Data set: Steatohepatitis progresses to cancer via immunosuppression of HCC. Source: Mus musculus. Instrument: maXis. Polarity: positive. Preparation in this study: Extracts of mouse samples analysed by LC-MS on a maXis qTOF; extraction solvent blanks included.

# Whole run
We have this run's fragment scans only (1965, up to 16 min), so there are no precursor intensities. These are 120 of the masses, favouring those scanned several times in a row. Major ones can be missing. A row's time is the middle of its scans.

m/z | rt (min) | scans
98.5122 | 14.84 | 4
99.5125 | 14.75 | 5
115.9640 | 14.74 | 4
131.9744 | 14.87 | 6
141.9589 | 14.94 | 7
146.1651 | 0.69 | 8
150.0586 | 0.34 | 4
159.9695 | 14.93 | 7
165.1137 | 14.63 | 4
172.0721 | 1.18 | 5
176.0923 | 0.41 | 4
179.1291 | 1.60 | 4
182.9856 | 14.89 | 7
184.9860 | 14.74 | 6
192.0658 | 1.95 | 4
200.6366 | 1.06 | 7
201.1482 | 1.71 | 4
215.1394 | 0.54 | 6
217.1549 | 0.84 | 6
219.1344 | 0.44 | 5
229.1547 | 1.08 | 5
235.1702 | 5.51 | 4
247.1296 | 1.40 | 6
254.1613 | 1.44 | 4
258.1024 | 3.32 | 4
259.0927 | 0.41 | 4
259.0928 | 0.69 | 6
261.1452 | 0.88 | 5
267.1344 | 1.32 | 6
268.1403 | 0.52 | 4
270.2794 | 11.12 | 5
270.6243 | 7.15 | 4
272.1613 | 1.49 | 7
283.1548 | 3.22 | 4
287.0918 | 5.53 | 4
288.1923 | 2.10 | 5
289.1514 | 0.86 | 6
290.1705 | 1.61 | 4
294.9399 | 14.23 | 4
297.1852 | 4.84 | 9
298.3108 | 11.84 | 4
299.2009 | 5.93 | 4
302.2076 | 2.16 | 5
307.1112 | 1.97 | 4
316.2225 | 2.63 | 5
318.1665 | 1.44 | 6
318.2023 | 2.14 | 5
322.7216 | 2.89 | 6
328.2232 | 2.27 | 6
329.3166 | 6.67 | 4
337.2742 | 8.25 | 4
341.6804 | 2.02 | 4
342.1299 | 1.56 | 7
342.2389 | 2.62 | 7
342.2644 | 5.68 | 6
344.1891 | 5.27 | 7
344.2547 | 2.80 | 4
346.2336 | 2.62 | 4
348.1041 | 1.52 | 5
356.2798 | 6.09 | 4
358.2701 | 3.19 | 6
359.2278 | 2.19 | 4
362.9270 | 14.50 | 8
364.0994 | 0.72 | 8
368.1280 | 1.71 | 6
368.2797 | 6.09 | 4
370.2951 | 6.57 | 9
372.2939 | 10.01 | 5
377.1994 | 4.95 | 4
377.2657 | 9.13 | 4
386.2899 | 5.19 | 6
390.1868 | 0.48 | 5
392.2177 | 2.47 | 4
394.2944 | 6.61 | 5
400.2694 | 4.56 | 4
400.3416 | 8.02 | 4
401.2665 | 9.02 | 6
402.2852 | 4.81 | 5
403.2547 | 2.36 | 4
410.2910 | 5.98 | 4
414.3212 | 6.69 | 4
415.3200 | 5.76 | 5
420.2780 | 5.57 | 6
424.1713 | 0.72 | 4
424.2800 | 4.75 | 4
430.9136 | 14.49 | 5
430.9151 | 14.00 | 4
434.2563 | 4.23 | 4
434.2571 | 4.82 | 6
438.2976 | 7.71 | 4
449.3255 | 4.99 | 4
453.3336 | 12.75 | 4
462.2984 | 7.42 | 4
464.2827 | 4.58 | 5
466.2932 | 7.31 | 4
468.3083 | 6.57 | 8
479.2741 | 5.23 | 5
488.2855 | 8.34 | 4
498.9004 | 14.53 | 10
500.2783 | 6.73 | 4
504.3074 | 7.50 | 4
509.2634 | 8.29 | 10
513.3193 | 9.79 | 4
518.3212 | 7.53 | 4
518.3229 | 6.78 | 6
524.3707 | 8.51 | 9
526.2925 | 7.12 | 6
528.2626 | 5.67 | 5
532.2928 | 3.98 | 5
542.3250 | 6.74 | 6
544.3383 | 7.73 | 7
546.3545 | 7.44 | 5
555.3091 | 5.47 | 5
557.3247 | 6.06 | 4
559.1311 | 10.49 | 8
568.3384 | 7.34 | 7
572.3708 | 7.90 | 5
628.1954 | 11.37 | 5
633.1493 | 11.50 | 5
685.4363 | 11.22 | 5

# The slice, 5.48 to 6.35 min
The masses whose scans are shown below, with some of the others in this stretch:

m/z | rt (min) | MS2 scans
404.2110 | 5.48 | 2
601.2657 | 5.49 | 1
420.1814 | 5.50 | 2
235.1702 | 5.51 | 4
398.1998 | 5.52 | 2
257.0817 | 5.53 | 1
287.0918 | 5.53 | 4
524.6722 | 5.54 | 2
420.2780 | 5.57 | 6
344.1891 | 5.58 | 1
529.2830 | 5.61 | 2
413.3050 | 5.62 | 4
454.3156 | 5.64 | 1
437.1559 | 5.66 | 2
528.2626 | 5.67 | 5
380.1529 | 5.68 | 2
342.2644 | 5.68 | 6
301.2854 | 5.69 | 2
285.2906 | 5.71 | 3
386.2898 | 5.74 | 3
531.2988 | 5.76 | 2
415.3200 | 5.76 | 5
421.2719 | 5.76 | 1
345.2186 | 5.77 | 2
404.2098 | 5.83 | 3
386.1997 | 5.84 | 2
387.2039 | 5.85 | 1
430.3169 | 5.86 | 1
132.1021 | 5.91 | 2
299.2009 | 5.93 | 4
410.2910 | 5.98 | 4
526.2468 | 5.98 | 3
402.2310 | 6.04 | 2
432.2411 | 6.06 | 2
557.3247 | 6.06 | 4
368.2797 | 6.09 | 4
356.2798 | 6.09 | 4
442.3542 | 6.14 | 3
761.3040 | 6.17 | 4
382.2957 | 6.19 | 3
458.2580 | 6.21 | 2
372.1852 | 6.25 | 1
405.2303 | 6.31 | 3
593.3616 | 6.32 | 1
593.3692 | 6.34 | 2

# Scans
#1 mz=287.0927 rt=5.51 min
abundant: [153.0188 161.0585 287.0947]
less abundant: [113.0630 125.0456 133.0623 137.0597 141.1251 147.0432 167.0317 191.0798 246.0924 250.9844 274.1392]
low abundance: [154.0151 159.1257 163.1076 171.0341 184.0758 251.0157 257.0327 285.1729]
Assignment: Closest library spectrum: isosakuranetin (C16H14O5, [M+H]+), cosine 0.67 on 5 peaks; too weak to name it.

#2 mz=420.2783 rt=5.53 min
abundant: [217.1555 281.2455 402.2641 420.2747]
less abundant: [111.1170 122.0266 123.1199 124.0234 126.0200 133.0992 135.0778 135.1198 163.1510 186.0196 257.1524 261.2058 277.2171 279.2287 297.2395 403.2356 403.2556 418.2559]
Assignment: Ion formula probably C24H38NO5+. A better scan would help confirm this.

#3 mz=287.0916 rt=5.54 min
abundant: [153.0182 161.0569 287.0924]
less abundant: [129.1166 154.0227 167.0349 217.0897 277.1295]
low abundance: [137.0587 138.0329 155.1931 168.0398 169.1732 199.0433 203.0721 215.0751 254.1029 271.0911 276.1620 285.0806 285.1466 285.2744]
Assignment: Tentatively isosakuranetin, COc1ccc(C2CC(=O)c3c(O)cc(O)cc3O2)cc1 or a related isomer (C16H14O5, [M+H]+).

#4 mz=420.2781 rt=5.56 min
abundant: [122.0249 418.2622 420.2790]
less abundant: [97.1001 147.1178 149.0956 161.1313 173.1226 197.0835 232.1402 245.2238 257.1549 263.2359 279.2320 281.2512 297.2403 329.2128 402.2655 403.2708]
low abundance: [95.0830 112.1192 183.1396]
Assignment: C21H42NO5S+; most likely C21H41NO5S as [M+H]+. No structure assigned. (p = 0.77).
Peaks: m/z 97.1001 C7H13+; m/z 122.0249 C6H4NO2+; m/z 147.1178 C11H15+; m/z 149.0956 C10H13O+; m/z 161.1313 C12H17+; m/z 183.1396 C11H19O2+; m/z 197.0835 C7H17O4S+; m/z 245.2238 C18H29+; m/z 257.1549 C14H25O2S+; m/z 263.2359 C18H31O+; m/z 279.2320 C18H31O2+; m/z 297.2403 C18H33O3+; m/z 329.2128 C18H33O3S+; m/z 402.2655 C21H40NO4S+; m/z 420.2790 C21H42NO5S+ precursor

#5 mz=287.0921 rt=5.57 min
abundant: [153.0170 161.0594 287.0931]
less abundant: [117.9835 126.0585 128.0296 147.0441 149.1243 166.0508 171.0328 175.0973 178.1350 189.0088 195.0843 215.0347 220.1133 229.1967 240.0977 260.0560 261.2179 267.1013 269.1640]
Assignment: C16H15O5+; most likely C16H14O5 as [M+H]+. No structure assigned.

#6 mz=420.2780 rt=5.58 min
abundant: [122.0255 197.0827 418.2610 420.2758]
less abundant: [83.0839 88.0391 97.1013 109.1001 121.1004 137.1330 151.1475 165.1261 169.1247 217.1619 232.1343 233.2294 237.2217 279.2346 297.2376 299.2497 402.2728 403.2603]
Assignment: Ion formula probably C24H38NO5+. A better scan would help confirm this.

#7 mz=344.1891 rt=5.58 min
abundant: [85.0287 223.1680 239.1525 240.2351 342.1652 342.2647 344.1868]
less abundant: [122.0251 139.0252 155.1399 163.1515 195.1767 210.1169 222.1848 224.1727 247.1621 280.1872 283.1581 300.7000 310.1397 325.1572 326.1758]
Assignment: Ion formula probably C17H30NO4S+. A better scan would help confirm this.

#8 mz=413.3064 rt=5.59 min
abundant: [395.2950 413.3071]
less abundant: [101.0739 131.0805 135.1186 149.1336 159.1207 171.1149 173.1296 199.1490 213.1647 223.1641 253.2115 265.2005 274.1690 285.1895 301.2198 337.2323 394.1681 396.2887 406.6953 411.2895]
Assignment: Ion formula probably C27H41O3+.

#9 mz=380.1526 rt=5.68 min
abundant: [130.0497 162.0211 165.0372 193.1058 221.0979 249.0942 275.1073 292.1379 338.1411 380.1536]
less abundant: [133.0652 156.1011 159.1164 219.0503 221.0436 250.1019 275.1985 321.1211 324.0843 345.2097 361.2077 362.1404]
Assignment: Tentative formulas, best first: C19H26NO5S+ 0.70. The first would be C19H25NO5S as [M+H]+. Assuming C19H26NO5S+: fragments: 362.1404 C19H24NO4S+, 338.1411 C17H24NO4S+, 292.1379 C16H22NO2S+, 249.0942 C14H17O2S+, 221.0436 C11H9O5+, 165.0372 C9H9OS+, 162.0211 C5H8NO3S+, 159.1164 C12H15+, 156.1011 C8H14NO2+, 133.0652 C9H9O+, 130.0497 C5H8NO3+. Precursor loses H2O to 362.1404, C2H2O to 338.1411.

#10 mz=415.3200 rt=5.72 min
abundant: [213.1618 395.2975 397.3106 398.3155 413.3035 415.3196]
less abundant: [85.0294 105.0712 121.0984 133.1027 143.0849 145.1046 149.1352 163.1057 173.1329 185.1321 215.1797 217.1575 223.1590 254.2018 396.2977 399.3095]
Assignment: Composition C27H43O3+; not identified further. (p = 0.96). Class: Steroids and steroid derivatives.
Peaks: m/z 85.0294 C4H5O2+; m/z 105.0712 C8H9+; m/z 133.1027 C10H13+; m/z 143.0849 C11H11+; m/z 173.1329 C13H17+; m/z 185.1321 C14H17+; m/z 213.1618 C16H21+; m/z 215.1797 C16H23+; m/z 217.1575 C15H21O+; m/z 397.3106 C27H41O2+; m/z 415.3196 C27H43O3+ precursor

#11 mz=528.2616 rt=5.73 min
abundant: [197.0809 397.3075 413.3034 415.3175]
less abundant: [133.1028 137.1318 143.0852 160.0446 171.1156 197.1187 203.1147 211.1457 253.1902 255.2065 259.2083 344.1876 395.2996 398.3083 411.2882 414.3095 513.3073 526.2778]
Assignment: Ion formula probably C22H42NO13+. This spectrum alone may not be enough to confirm it.

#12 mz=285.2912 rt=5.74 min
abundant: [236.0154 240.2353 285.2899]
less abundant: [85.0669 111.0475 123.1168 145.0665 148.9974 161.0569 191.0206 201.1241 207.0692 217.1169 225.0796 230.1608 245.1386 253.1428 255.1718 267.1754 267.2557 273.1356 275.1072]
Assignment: Ion formula probably C17H37N2O+. A better scan would help confirm this. Some main peaks are unassigned, so the spectrum may be mixed.

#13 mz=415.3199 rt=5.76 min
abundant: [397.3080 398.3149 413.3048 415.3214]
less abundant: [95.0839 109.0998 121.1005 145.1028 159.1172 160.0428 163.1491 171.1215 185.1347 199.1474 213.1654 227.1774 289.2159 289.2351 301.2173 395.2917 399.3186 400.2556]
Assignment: Composition C27H43O3+; not identified further. (p = 1.00).
Peaks: m/z 95.0839 C7H11+; m/z 109.0998 C8H13+; m/z 121.1005 C9H13+; m/z 145.1028 C11H13+; m/z 159.1172 C12H15+; m/z 163.1491 C12H19+; m/z 199.1474 C15H19+; m/z 213.1654 C16H21+; m/z 227.1774 C17H23+; m/z 289.2159 C19H29O2+; m/z 301.2173 C20H29O2+; m/z 397.3080 C27H41O2+; m/z 415.3214 C27H43O3+ precursor

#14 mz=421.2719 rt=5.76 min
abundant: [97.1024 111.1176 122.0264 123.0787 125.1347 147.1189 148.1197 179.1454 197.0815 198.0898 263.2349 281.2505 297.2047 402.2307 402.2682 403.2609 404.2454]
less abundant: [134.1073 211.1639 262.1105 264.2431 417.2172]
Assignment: Ion formula probably C26H38NaO3+. Another ion of the same compound would help confirm this.

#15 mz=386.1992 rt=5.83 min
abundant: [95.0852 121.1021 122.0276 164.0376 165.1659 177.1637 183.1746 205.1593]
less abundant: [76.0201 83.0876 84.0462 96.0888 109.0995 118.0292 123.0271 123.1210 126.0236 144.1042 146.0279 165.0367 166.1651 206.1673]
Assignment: Ion formula probably C19H32NO5S+. (p = 0.60).
Peaks: m/z 76.0201 C2H6NS+; m/z 95.0852 C7H11+; m/z 109.0995 C8H13+; m/z 118.0292 C7H4NO+; m/z 121.1021 C9H13+; m/z 122.0276 C3H8NO2S+; m/z 146.0279 C5H8NO2S+; m/z 164.0376 C5H10NO3S+; m/z 165.0367 C9H9OS+; m/z 177.1637 C13H21+; m/z 183.1746 C12H23O+; m/z 205.1593 C14H21O+

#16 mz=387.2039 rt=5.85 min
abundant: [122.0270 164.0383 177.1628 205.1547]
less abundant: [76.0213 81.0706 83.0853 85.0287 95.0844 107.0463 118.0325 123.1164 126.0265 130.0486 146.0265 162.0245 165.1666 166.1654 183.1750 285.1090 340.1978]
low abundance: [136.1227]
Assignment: C19H32NO5S+; most likely C19H31NO5S as [M+H]+. No structure assigned. What was isolated is the M+1 isotope of that ion. (p = 0.74)

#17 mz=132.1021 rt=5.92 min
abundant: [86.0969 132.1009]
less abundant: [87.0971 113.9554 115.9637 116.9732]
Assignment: C6H14NO2+; most likely C6H13NO2 as [M+H]+. No structure assigned. (p = 0.98). Class: Carboxylic acids and derivatives.
Structure candidates for C6H13NO2 [M+H]+, most likely first: Leucine, CC(C)CC(N)C(=O)O, p=0.34; Isoleucine, CCC(C)C(N)C(=O)O, p=0.04; none of these, p=0.62
Peaks: m/z 86.0969 C5H12N+; m/z 132.1009 C6H14NO2+ precursor

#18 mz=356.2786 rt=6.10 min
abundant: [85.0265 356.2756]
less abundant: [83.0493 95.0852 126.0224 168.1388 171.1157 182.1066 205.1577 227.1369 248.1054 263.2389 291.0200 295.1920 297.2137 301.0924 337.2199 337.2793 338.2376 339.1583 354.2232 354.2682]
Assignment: Composition C20H38NO4+; not identified further. A better scan would help confirm this.

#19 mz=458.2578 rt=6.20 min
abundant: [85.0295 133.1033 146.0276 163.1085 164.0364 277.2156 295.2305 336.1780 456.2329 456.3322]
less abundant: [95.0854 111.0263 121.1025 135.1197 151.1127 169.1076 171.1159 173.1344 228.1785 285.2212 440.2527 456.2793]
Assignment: Ion formula probably C23H40NO6S+. (p = 0.65).
Peaks: m/z 85.0295 C4H5O2+; m/z 95.0854 C7H11+; m/z 111.0263 C6H7S+; m/z 121.1025 C9H13+; m/z 133.1033 C7H17S+; m/z 146.0276 C5H8NO2S+; m/z 151.1127 C10H15O+; m/z 164.0364 C5H10NO3S+; m/z 171.1159 C13H15+; m/z 173.1344 C10H21S+; m/z 228.1785 C13H26NS+; m/z 277.2156 C18H29O2+; m/z 285.2212 C20H29O+; m/z 336.1780 C18H26NO5+

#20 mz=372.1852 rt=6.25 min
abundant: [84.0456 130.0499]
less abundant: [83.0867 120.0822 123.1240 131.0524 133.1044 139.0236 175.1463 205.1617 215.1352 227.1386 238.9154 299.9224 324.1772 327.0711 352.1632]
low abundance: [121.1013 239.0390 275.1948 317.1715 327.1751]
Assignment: By mass alone: 84.0456 C4H6NO+, 83.0867 C6H11+.

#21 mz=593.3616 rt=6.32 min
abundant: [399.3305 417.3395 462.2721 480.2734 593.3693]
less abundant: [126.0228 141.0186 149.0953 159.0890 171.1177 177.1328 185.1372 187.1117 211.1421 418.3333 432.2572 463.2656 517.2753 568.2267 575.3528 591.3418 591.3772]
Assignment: Precursor loses H2O to 575.3528.

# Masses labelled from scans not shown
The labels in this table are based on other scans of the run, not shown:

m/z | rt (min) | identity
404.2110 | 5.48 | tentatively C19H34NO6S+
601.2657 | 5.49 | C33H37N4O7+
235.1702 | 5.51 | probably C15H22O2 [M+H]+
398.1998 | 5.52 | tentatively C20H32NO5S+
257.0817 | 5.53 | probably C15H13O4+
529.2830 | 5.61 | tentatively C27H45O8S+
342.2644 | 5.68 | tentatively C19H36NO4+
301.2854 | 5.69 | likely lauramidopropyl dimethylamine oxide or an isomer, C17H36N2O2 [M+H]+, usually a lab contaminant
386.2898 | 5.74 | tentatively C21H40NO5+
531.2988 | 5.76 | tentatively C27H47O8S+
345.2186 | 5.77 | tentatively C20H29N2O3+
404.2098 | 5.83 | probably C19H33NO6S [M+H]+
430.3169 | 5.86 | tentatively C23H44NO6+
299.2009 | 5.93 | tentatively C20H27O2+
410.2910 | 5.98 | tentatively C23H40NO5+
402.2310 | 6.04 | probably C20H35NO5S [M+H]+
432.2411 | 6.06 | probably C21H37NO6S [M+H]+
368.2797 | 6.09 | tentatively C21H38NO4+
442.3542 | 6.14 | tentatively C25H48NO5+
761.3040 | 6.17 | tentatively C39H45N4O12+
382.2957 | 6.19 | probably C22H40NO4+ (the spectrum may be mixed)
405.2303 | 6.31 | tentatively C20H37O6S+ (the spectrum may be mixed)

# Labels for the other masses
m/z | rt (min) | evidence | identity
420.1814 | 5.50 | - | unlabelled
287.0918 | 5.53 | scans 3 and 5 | tentatively isosakuranetin or an isomer, C16H14O5 [M+H]+
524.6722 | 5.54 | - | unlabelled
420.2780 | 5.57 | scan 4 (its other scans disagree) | probably C21H41NO5S [M+H]+
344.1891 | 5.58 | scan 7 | tentatively C17H30NO4S+
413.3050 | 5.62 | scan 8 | tentatively C27H41O3+
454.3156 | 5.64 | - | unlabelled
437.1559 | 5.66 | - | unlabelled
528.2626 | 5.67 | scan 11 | tentatively C22H42NO13+
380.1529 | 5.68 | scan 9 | unlabelled
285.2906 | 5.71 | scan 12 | tentatively C17H37N2O+ (the spectrum may be mixed)
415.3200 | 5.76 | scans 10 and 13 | C27H43O3+
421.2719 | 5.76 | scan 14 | tentatively C26H38NaO3+
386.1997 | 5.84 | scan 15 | tentatively C19H32NO5S+
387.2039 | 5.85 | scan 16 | perhaps an isotope peak of C19H32NO5S+
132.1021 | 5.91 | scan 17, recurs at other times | probably C6H13NO2 [M+H]+ (perhaps background, or a peak's tail)
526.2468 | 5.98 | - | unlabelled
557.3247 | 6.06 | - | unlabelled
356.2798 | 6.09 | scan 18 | probably C20H38NO4+
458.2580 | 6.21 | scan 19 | tentatively C23H40NO6S+
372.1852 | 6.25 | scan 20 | unlabelled
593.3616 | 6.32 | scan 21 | unlabelled
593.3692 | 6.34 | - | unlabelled